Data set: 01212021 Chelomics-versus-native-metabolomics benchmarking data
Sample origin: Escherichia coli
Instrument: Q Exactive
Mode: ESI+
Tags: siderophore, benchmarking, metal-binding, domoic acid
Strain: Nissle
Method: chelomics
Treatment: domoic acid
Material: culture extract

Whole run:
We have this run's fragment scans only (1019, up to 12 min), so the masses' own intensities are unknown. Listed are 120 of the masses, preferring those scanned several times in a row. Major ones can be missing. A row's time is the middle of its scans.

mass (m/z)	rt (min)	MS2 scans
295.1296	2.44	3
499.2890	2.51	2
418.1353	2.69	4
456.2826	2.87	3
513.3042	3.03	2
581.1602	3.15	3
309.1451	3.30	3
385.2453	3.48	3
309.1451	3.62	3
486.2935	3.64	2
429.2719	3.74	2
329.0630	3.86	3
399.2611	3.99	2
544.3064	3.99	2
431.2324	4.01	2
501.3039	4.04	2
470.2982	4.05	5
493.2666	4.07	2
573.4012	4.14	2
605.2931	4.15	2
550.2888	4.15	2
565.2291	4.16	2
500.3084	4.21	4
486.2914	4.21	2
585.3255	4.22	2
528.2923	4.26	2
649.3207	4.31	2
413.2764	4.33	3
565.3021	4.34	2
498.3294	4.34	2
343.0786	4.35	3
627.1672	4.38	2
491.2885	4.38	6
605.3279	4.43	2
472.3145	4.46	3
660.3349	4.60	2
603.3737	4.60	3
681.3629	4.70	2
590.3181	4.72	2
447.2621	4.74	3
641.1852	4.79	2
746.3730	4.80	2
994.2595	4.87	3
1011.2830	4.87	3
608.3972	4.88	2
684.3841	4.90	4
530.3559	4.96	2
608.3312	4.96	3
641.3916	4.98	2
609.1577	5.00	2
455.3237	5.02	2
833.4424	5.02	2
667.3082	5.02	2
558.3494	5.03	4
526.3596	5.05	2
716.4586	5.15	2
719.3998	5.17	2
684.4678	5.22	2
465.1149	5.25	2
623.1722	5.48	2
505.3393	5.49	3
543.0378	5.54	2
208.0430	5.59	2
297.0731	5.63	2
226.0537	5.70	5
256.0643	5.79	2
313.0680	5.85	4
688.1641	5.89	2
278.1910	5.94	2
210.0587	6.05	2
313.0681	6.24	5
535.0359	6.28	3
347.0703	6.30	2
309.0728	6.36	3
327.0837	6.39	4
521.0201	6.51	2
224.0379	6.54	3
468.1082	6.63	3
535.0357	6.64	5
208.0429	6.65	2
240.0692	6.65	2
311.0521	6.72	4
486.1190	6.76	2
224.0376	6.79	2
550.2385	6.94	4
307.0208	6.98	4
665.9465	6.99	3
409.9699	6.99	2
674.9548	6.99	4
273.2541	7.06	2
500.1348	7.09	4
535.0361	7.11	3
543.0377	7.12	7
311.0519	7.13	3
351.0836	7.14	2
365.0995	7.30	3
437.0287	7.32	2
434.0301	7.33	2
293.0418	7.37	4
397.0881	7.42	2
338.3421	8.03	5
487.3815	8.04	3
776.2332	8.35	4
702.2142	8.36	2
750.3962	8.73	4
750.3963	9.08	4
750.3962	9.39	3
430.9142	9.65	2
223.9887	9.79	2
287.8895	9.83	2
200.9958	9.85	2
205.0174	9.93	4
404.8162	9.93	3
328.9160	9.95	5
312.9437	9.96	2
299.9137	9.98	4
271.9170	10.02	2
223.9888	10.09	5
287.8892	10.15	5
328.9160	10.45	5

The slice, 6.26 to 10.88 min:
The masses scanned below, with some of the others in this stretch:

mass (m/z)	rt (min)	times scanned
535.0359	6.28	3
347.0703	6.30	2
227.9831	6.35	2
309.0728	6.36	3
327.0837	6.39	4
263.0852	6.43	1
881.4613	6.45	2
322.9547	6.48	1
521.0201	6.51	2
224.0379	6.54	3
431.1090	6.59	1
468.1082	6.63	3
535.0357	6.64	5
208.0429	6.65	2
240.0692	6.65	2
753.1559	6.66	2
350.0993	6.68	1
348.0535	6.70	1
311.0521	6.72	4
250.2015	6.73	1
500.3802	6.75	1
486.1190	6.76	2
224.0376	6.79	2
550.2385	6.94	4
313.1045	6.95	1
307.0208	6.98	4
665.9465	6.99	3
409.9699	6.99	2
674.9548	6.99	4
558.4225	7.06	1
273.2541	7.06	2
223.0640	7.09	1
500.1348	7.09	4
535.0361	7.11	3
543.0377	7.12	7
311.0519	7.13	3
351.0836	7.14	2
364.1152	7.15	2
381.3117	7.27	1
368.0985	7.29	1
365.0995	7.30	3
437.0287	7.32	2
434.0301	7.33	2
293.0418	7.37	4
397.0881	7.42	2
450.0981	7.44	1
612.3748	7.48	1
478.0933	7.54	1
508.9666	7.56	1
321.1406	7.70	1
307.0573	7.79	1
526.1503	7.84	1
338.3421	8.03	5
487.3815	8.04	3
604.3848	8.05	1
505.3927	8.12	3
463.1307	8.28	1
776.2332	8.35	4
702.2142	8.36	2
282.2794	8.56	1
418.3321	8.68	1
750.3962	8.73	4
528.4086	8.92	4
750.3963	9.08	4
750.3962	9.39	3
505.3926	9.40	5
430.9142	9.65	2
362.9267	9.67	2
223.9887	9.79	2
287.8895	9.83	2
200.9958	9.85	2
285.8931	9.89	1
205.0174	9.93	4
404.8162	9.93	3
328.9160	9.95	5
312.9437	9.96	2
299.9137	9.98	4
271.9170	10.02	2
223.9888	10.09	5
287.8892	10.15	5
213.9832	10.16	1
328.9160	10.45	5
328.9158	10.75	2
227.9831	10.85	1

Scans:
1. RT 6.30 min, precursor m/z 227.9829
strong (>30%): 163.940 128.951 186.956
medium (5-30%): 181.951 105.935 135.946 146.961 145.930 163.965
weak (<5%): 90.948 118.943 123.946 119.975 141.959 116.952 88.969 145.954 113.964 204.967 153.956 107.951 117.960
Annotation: Reads as inorganic or metal-containing ion.

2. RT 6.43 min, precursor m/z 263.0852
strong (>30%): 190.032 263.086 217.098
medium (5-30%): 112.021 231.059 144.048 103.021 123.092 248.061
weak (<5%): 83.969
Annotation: Likely formula C13H14N2O2S ([M+H]+, ion C13H15N2O2S+).
Peak assignments:
- 103.021 = C4H7OS+ (loss of C9H8N2O)
- 112.021 = C5H6NS+ (loss of C8H9NO2)
- 123.092 = C7H11N2+ (loss of C6H4O2S)
- 144.048 = C6H10NOS+ (loss of C7H5NO)
- 190.032 = C10H8NOS+ (loss of C3H7NO)
- 217.098 = C12H13N2O2+ (loss of CH2S)
- 231.059 = C12H11N2OS+ (loss of CH4O)
- 263.086 = precursor

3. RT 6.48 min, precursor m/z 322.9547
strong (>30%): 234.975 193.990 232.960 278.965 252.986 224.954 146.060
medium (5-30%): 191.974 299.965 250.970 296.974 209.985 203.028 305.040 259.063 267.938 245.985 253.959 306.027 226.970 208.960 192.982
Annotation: Reads as inorganic or metal-containing ion.

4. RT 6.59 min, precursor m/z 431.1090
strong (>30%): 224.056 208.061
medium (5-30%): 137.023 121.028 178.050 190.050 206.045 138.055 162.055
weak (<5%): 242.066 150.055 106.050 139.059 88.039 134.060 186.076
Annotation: Likely formula C20H18N2O9 ([M+H]+, ion C20H19N2O9+).
Peak assignments:
- 106.050 = C3H8NO3+
- 121.028 = C7H5O2+
- 137.023 = C7H5O3+
- 138.055 = C7H8NO2+
- 150.055 = C8H8NO2+
- 162.055 = C9H8NO2+
- 178.050 = C9H8NO3+
- 190.050 = C10H8NO3+
- 206.045 = C10H8NO4+
- 208.061 = C10H10NO4+
- 224.056 = C10H10NO5+
- 242.066 = C10H12NO6+ (loss of C10H7NO3)

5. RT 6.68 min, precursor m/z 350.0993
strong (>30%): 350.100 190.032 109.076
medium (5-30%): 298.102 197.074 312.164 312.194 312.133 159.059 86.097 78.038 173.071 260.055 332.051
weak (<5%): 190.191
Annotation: Best ion formula, uncertain: C16H20N3O2S2+.
Peak assignments:
- 78.038 = C2H8NS+
- 86.097 = C5H12N+
- 109.076 = C6H9N2+
- 159.059 = C6H11N2OS+ (loss of C10H9NOS)
- 173.071 = C10H9N2O+ (loss of C6H11NOS2)
- 190.032 = C10H8NOS+ (loss of C6H12N2OS)
- 197.074 = C9H13N2OS+ (loss of C7H7NOS)
- 298.102 = C16H16N3OS+
- 350.100 = precursor

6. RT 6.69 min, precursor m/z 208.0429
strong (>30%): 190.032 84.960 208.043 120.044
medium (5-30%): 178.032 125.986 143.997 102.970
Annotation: Likely formula C10H9NO2S ([M+H]+, ion C10H10NO2S+).
Peak assignments:
- 120.044 = C7H6NO+ (loss of C3H4OS)
- 178.032 = C9H8NOS+ (loss of CH2O)
- 190.032 = C10H8NOS+ (loss of H2O)
- 208.043 = precursor

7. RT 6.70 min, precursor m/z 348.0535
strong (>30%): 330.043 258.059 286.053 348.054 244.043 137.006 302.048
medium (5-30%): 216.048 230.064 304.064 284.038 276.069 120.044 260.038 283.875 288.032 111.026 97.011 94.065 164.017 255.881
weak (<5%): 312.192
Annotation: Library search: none. Candidate ion formulas, none certain: C16H14NO6S+ 0.52. Top candidate: [M+H]+ of C16H13NO6S. Under C16H14NO6S+: fragment formulas: 330.043 C16H12NO5S+, 304.064 C15H14NO4S+, 302.048 C15H12NO4S+, 288.032 C14H10NO4S+, 286.053 C15H12NO3S+, 284.038 C15H10NO3S+, 276.069 C14H14NO3S+, 260.038 C13H10NO3S+, 258.059 C14H12NO2S+, 244.043 C13H10NO2S+, 230.064 C13H12NOS+, 216.048 C12H10NOS+, 164.017 C8H6NOS+, 137.006 C7H5OS+, 120.044 C7H6NO+, 111.026 C6H7S+, 97.011 C5H5S+, 94.065 C6H8N+. Losses from the precursor: H2O to 330.043, CO2 to 304.064, CH2O2 to 302.048.

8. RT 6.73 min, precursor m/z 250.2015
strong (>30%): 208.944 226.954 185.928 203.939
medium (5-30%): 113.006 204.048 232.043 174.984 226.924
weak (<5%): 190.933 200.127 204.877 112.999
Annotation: Reads as inorganic or metal-containing ion.

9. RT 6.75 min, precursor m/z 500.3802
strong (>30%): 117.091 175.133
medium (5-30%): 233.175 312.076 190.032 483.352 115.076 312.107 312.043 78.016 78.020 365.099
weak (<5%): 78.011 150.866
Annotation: Likely PPG (8), CC(O)COC(C)COC(C)COC(C)COC(C)COC(C)COC(C)COC(C)CO (C24H50O9, [M+NH4]+). Class: Organooxygen compounds.
Possible structures for C24H50O9 [M+NH4]+ (probability):
- PPG (8), CC(O)COC(C)COC(C)COC(C)COC(C)COC(C)COC(C)COC(C)CO (0.74)
- OCCCOCCCOCCCOCCCOCCCOCCCOCCCOCCCO (0.05)
- CC(O)COC(C)COC(C)COC(C)COCC(C)OCC(C)OCC(C)OCC(C)O (0.04)
- other (0.17)
Peak assignments:
- 115.076 = C6H11O2+
- 117.091 = C6H13O2+
- 175.133 = C9H19O3+
- 233.175 = C12H25O4+
- 483.352 = C24H51O9+ (loss of NH3)

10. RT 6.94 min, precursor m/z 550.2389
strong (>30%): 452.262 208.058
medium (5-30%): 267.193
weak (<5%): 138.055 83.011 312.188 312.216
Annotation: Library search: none. Candidate ion formulas, none certain: C22H42NNaO11P+ 0.23. Losses from the precursor: H3PO4 to 452.262.

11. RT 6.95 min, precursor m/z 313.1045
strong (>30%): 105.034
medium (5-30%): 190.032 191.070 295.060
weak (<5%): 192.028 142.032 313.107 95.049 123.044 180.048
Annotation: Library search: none. Candidate ion formulas, none certain: C14H21N2O2S2+ 0.22.

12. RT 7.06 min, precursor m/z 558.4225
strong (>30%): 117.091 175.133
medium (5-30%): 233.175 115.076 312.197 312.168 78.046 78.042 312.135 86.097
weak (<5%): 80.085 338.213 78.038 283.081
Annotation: Tentatively PPG (9), CC(O)COC(C)COC(C)COC(C)COC(C)COC(C)COC(C)COC(C)COC(C)CO (C27H56O10, [M+NH4]+). Class: Organooxygen compounds.
Possible structures for C27H56O10 [M+NH4]+ (probability):
- PPG (9), CC(O)COC(C)COC(C)COC(C)COC(C)COC(C)COC(C)COC(C)COC(C)CO (0.64)
- other (0.36)
Peak assignments:
- 115.076 = C6H11O2+
- 117.091 = C6H13O2+
- 175.133 = C9H19O3+
- 233.175 = C12H25O4+

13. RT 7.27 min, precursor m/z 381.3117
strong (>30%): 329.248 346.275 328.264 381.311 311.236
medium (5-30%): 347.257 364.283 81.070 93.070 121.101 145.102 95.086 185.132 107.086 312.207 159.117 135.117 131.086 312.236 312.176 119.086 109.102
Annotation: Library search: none. Candidate ion formulas, none certain: C22H41N2O3+ 0.71. Top candidate: [M+H]+ of C22H40N2O3. Under C22H41N2O3+: fragments: 346.275 C22H36NO2+, 328.264 C22H34NO+, 185.132 C14H17+, 159.117 C12H15+, 145.102 C11H13+, 135.117 C10H15+, 131.086 C10H11+, 121.101 C9H13+, 119.086 C9H11+, 109.102 C8H13+, 107.086 C8H11+, 95.086 C7H11+, 93.070 C7H9+, 81.070 C6H9+. Losses from the precursor: H2O + NH3 to 346.275.

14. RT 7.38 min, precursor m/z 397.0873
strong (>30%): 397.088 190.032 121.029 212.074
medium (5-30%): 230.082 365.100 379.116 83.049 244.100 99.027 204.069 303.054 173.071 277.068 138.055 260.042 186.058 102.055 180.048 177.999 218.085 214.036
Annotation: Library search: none. Candidate ion formulas, none certain: C20H17N2O5S+ 0.10. By mass alone: 138.055 C7H8NO2+, 102.055 C4H8NO2+, 83.049 C5H7O+.

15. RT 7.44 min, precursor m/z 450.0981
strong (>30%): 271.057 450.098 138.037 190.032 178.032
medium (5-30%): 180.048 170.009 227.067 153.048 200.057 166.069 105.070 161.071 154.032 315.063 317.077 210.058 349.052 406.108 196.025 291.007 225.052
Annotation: Best ion formula, uncertain: C20H24N3O3S3+.
Peak assignments:
- 105.070 = C8H9+
- 138.037 = C7H8NS+
- 153.048 = C7H9N2S+
- 154.032 = C7H8NOS+
- 161.071 = C9H9N2O+
- 166.069 = C9H12NS+
- 170.009 = C7H8NS2+
- 178.032 = C9H8NOS+
- 180.048 = C9H10NOS+
- 190.032 = C10H8NOS+
- 196.025 = C9H10NS2+
- 200.057 = C9H14NS2+
- 210.058 = C10H12NO2S+
- 225.052 = C10H13N2S2+
- 227.067 = C10H15N2S2+
- 315.063 = C16H15N2OS2+ (loss of C4H9NO2S)
- 317.077 = C16H17N2OS2+ (loss of C4H7NO2S)
- 406.108 = C19H24N3OS3+ (loss of CO2)
- 450.098 = precursor

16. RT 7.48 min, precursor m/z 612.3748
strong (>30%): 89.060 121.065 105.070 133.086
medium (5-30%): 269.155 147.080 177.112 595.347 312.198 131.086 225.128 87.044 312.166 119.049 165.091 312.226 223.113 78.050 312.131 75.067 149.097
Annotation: Likely formula C32H50O10 ([M+NH4]+, ion C32H54NO10+).
Possible structures for C32H50O10 [M+NH4]+ (probability):
- CC(c1ccccc1)c1ccc(OCCOCCOCCOCCOCCOCCOCCOCCOCCO)cc1 (in silico) (0.09)
- OCCOCCOCCOCCOCCOCCOCCOCCOCCOc1ccccc1CCc1ccccc1 (in silico) (0.03)
- other (0.88)
Peak assignments:
- 87.044 = C4H7O2+
- 89.060 = C4H9O2+
- 105.070 = C8H9+
- 119.049 = C8H7O+
- 121.065 = C8H9O+
- 131.086 = C10H11+
- 133.086 = C6H13O3+
- 147.080 = C10H11O+
- 165.091 = C10H13O2+
- 177.112 = C8H17O4+
- 223.113 = C16H15O+
- 225.128 = C16H17O+
- 269.155 = C18H21O2+
- 312.166 = C12H26NO8+
- 595.347 = C32H51O10+ (loss of NH3)

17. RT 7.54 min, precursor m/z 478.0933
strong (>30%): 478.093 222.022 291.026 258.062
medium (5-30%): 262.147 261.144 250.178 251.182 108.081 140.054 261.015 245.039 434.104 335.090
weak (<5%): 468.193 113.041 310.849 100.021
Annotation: Likely formula C21H23N3O4S3 ([M+H]+, ion C21H24N3O4S3+).
Peak assignments:
- 100.021 = C4H6NS+
- 108.081 = C7H10N+
- 140.054 = C7H10NS+
- 222.022 = C10H8NO3S+
- 258.062 = C11H16NO2S2+
- 261.015 = C12H9N2OS2+
- 291.026 = C13H11N2O2S2+ (loss of C8H13NO2S)
- 335.090 = C16H19N2O2S2+ (loss of C5H5NO2S)
- 434.104 = C20H24N3O2S3+ (loss of CO2)
- 478.093 = precursor

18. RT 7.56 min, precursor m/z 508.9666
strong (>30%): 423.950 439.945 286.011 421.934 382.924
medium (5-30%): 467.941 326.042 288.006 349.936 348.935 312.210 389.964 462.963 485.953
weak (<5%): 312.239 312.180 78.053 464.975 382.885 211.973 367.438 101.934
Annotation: Reads as inorganic or metal-containing ion.

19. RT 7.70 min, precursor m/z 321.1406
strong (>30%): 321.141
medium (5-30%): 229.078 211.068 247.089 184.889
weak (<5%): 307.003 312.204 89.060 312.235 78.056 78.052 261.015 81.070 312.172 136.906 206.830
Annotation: Best ion formula, uncertain: C21H22OP+.

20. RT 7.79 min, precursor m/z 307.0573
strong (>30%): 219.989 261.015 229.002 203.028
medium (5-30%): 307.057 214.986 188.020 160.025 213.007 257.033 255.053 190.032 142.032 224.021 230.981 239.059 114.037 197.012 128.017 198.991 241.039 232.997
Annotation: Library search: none. Candidate ion formulas, none certain: C14H15N2O2S2+ 0.64. Top candidate: [M+H]+ of C14H14N2O2S2. Under C14H15N2O2S2+: fragment formulas: 261.015 C12H9N2OS2+, 224.021 C10H10NOS2+, 219.989 C10H6NOS2+, 203.028 C10H7N2OS+, 190.032 C10H8NOS+, 188.020 C7H10NOS2+, 160.025 C6H10NS2+, 142.032 C6H8NOS+, 128.017 C5H6NOS+, 114.037 C5H8NS+. Losses from the precursor: C2H6O to 261.015.

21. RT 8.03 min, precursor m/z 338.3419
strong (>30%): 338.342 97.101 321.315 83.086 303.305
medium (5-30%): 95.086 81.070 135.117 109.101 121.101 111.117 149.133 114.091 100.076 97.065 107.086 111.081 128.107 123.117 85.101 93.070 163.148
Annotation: Ion formula C22H44NO+; adduct and structure open. Class: Fatty Acyls. May be an in-source fragment.
Peak assignments:
- 81.070 = C6H9+
- 83.086 = C6H11+
- 85.101 = C6H13+
- 93.070 = C7H9+
- 95.086 = C7H11+
- 97.065 = C6H9O+
- 97.101 = C7H13+
- 100.076 = C5H10NO+
- 107.086 = C8H11+
- 109.101 = C8H13+
- 111.081 = C7H11O+
- 111.117 = C8H15+
- 114.091 = C6H12NO+
- 121.101 = C9H13+
- 123.117 = C9H15+
- 128.107 = C7H14NO+
- 135.117 = C10H15+
- 149.133 = C11H17+
- 163.148 = C12H19+
- 303.305 = C22H39+ (loss of H2O + NH3)
- 321.315 = C22H41O+ (loss of NH3)
- 338.342 = precursor

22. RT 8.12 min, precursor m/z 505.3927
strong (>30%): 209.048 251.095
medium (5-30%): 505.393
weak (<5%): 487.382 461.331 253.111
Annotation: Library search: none. Candidate ion formulas, none certain: C28H57O5S+ 0.67. Top candidate: [M+H]+ of C28H56O5S. Under C28H57O5S+: assigned ions: 487.382 C28H55O4S+, 251.095 C10H19O5S+, 209.048 C7H13O5S+.

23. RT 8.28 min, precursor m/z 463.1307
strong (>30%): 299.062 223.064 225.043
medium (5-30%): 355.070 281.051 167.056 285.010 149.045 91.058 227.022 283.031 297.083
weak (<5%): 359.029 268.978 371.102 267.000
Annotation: Level 2: C23H25F3N2O5S | [M+H-2H2O]+ | CC1CN(c2ccc(OC(F)(F)F)cc2)CC(C)N1S(=O)(=O)c1cccc2c1CC(C(=O)O)C2.
Peak assignments:
- 91.058 = C4H11S+
- 281.051 = C16H7F2N2O+ (loss of C7H15FO2S)
- 299.062 = C16H9F2N2O2+ (loss of C7H13FOS)
- 359.029 = C17H9F2N2O3S+ (loss of C6H13F)

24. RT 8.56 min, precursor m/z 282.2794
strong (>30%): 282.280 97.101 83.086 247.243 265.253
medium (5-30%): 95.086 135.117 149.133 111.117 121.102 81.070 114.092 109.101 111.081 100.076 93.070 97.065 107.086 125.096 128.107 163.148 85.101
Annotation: C18H35NO, seen as [M+H]+: FA 18:1 amide. (fatty acid amide).
Peak assignments:
- 81.070 = C6H9+
- 83.086 = C6H11+ (loss of C12H25NO)
- 85.101 = C6H13+ (loss of C12H23NO)
- 93.070 = C7H9+
- 95.086 = C7H11+ (loss of C11H25NO)
- 97.101 = C7H13+ (loss of C11H23NO)
- 100.076 = C5H10NO+ (loss of C13H26)
- 107.086 = C8H11+
- 109.101 = C8H13+ (loss of C10H23NO)
- 111.117 = C8H15+ (loss of C10H21NO)
- 114.092 = C6H12NO+ (loss of C12H24)
- 121.102 = C9H13+
- 125.096 = C8H13O+ (loss of C10H23N)
- 128.107 = C7H14NO+ (loss of C11H22)
- 135.117 = C10H15+
- 149.133 = C11H17+
- 247.243 = C18H31+ (loss of H2O + NH3)
- 265.253 = C18H33O+ (loss of NH3)
- 282.280 = precursor

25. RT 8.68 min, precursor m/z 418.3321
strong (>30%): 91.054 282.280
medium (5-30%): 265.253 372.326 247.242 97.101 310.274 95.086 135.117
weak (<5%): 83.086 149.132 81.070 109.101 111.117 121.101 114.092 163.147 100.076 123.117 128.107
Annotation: Ion formula C26H44NO3+; adduct and structure open.
Peak assignments:
- 81.070 = C6H9+
- 83.086 = C6H11+
- 91.054 = C7H7+
- 95.086 = C7H11+
- 97.101 = C7H13+
- 135.117 = C10H15+
- 149.132 = C11H17+
- 247.242 = C18H31+ (loss of C8H13NO3)
- 265.253 = C18H33O+ (loss of C8H11NO2)
- 282.280 = C18H36NO+ (loss of C8H8O2)
- 310.274 = C19H36NO2+ (loss of C7H8O)
- 372.326 = C25H42NO+ (loss of CH2O2)

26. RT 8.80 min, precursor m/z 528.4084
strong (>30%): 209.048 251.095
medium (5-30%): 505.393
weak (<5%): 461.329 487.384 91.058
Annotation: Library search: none. Candidate ion formulas, none certain: C30H58NO4S+ 0.63. Top candidate: [M+H]+ of C30H57NO4S.

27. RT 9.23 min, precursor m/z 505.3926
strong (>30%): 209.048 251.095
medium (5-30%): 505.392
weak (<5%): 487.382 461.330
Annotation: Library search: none. Candidate ion formulas, none certain: C28H57O5S+ 0.62; C30H54N2O2P+ 0.22. Top candidate: [M+H]+ of C28H56O5S. Under C28H57O5S+: fragments: 487.382 C28H55O4S+, 251.095 C10H19O5S+, 209.048 C7H13O5S+.

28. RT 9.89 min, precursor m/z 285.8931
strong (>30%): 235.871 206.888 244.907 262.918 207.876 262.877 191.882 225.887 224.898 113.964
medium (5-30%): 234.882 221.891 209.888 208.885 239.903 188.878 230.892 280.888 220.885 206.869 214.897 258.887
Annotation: Reads as inorganic or metal-containing ion.

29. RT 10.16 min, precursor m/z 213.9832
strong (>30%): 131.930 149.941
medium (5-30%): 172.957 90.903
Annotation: Reads as inorganic or metal-containing ion.

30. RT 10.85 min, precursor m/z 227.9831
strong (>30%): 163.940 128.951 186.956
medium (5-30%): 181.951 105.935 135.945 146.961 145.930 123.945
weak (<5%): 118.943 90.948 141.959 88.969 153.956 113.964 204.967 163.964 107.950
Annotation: Reads as inorganic or metal-containing ion.

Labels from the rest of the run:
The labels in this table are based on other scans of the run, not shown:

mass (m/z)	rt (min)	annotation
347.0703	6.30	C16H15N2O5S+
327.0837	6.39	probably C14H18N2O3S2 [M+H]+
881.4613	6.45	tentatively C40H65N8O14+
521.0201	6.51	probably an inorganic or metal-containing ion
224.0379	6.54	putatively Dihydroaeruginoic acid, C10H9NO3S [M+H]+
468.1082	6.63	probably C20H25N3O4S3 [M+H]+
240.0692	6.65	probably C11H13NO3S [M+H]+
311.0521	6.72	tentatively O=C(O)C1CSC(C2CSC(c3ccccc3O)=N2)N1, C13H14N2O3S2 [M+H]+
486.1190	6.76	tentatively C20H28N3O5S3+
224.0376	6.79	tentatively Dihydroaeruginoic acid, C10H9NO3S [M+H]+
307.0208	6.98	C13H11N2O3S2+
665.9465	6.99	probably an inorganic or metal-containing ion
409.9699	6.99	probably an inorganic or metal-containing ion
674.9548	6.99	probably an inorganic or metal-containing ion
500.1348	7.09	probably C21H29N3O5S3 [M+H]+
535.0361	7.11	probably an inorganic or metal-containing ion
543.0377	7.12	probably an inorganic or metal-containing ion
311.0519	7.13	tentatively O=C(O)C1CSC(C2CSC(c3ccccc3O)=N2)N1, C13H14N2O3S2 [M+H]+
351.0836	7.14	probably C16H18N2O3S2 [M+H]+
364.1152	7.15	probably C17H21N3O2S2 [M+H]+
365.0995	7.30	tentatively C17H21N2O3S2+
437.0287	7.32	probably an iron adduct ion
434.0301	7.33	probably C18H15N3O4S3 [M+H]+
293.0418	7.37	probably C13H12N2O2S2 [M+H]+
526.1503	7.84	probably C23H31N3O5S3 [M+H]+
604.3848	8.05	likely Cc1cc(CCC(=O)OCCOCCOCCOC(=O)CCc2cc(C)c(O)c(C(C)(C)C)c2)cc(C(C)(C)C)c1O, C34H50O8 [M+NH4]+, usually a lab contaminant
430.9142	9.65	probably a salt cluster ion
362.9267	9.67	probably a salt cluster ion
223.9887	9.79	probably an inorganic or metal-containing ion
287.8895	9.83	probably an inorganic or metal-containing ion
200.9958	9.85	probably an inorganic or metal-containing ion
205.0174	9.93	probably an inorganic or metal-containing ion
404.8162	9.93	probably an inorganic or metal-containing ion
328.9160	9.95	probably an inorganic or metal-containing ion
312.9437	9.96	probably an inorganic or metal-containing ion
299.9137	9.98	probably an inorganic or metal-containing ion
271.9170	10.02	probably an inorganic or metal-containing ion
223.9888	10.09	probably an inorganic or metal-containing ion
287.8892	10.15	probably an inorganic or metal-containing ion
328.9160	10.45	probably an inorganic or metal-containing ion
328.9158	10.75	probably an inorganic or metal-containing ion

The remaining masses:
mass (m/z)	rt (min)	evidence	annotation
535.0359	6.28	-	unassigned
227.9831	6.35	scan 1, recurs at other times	probably an inorganic or metal-containing ion (perhaps background, or a peak's tail)
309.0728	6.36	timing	probably [M+H-H2O]+ of the molecule that gives 327.0837 (C14H18N2O3S2)
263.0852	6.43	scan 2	probably C13H14N2O2S [M+H]+
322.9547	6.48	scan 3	probably an inorganic or metal-containing ion
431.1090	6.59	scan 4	probably C20H18N2O9 [M+H]+
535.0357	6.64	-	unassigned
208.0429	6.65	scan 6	probably C10H9NO2S [M+H]+
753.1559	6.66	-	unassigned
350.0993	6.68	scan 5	tentatively C16H20N3O2S2+
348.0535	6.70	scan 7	unassigned
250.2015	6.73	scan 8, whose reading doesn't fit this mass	unassigned
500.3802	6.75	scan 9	likely PPG (8), C24H50O9 [M+NH4]+, usually a lab contaminant
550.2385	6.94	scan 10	unassigned
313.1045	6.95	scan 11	unassigned
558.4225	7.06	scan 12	tentatively PPG (9), C27H56O10 [M+NH4]+, usually a lab contaminant
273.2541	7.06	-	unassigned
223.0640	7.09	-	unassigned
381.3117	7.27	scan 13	unassigned
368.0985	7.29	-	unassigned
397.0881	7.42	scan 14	unassigned
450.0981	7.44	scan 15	tentatively C20H24N3O3S3+
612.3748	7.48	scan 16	probably C32H50O10 [M+NH4]+, in a PEG-type series, so probably a contaminant
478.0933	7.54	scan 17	probably C21H23N3O4S3 [M+H]+
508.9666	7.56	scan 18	probably an inorganic or metal-containing ion
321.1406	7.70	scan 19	tentatively C21H22OP+
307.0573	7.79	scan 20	unassigned
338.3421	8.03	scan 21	C22H44NO+
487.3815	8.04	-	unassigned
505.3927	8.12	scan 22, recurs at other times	unassigned (perhaps background, or a peak's tail)
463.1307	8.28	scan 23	putatively CC1CN(c2ccc(OC(F)(F)F)cc2)CC(C)N1S(=O)(=O)c1cccc2c1CC(C(=O)O)C2, C23H25F3N2O5S [M+H-2H2O]+
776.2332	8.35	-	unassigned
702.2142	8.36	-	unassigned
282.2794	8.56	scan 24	putatively FA 18:1 amide, C18H35NO [M+H]+, usually a lab contaminant
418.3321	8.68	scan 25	C26H44NO3+
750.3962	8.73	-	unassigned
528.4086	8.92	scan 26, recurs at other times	unassigned (perhaps background, or a peak's tail)
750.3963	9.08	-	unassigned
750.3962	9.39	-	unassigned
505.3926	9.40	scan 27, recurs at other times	unassigned (perhaps background, or a peak's tail)
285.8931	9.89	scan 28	probably an inorganic or metal-containing ion
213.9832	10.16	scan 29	probably an inorganic or metal-containing ion
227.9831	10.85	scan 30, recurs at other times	probably an inorganic or metal-containing ion (perhaps background, or a peak's tail)

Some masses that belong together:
- At 6.39 min, 2 masses probably come from one molecule, C14H18N2O3S2: 327.0837 [M+H]+ and 309.0728 [M+H-H2O]+.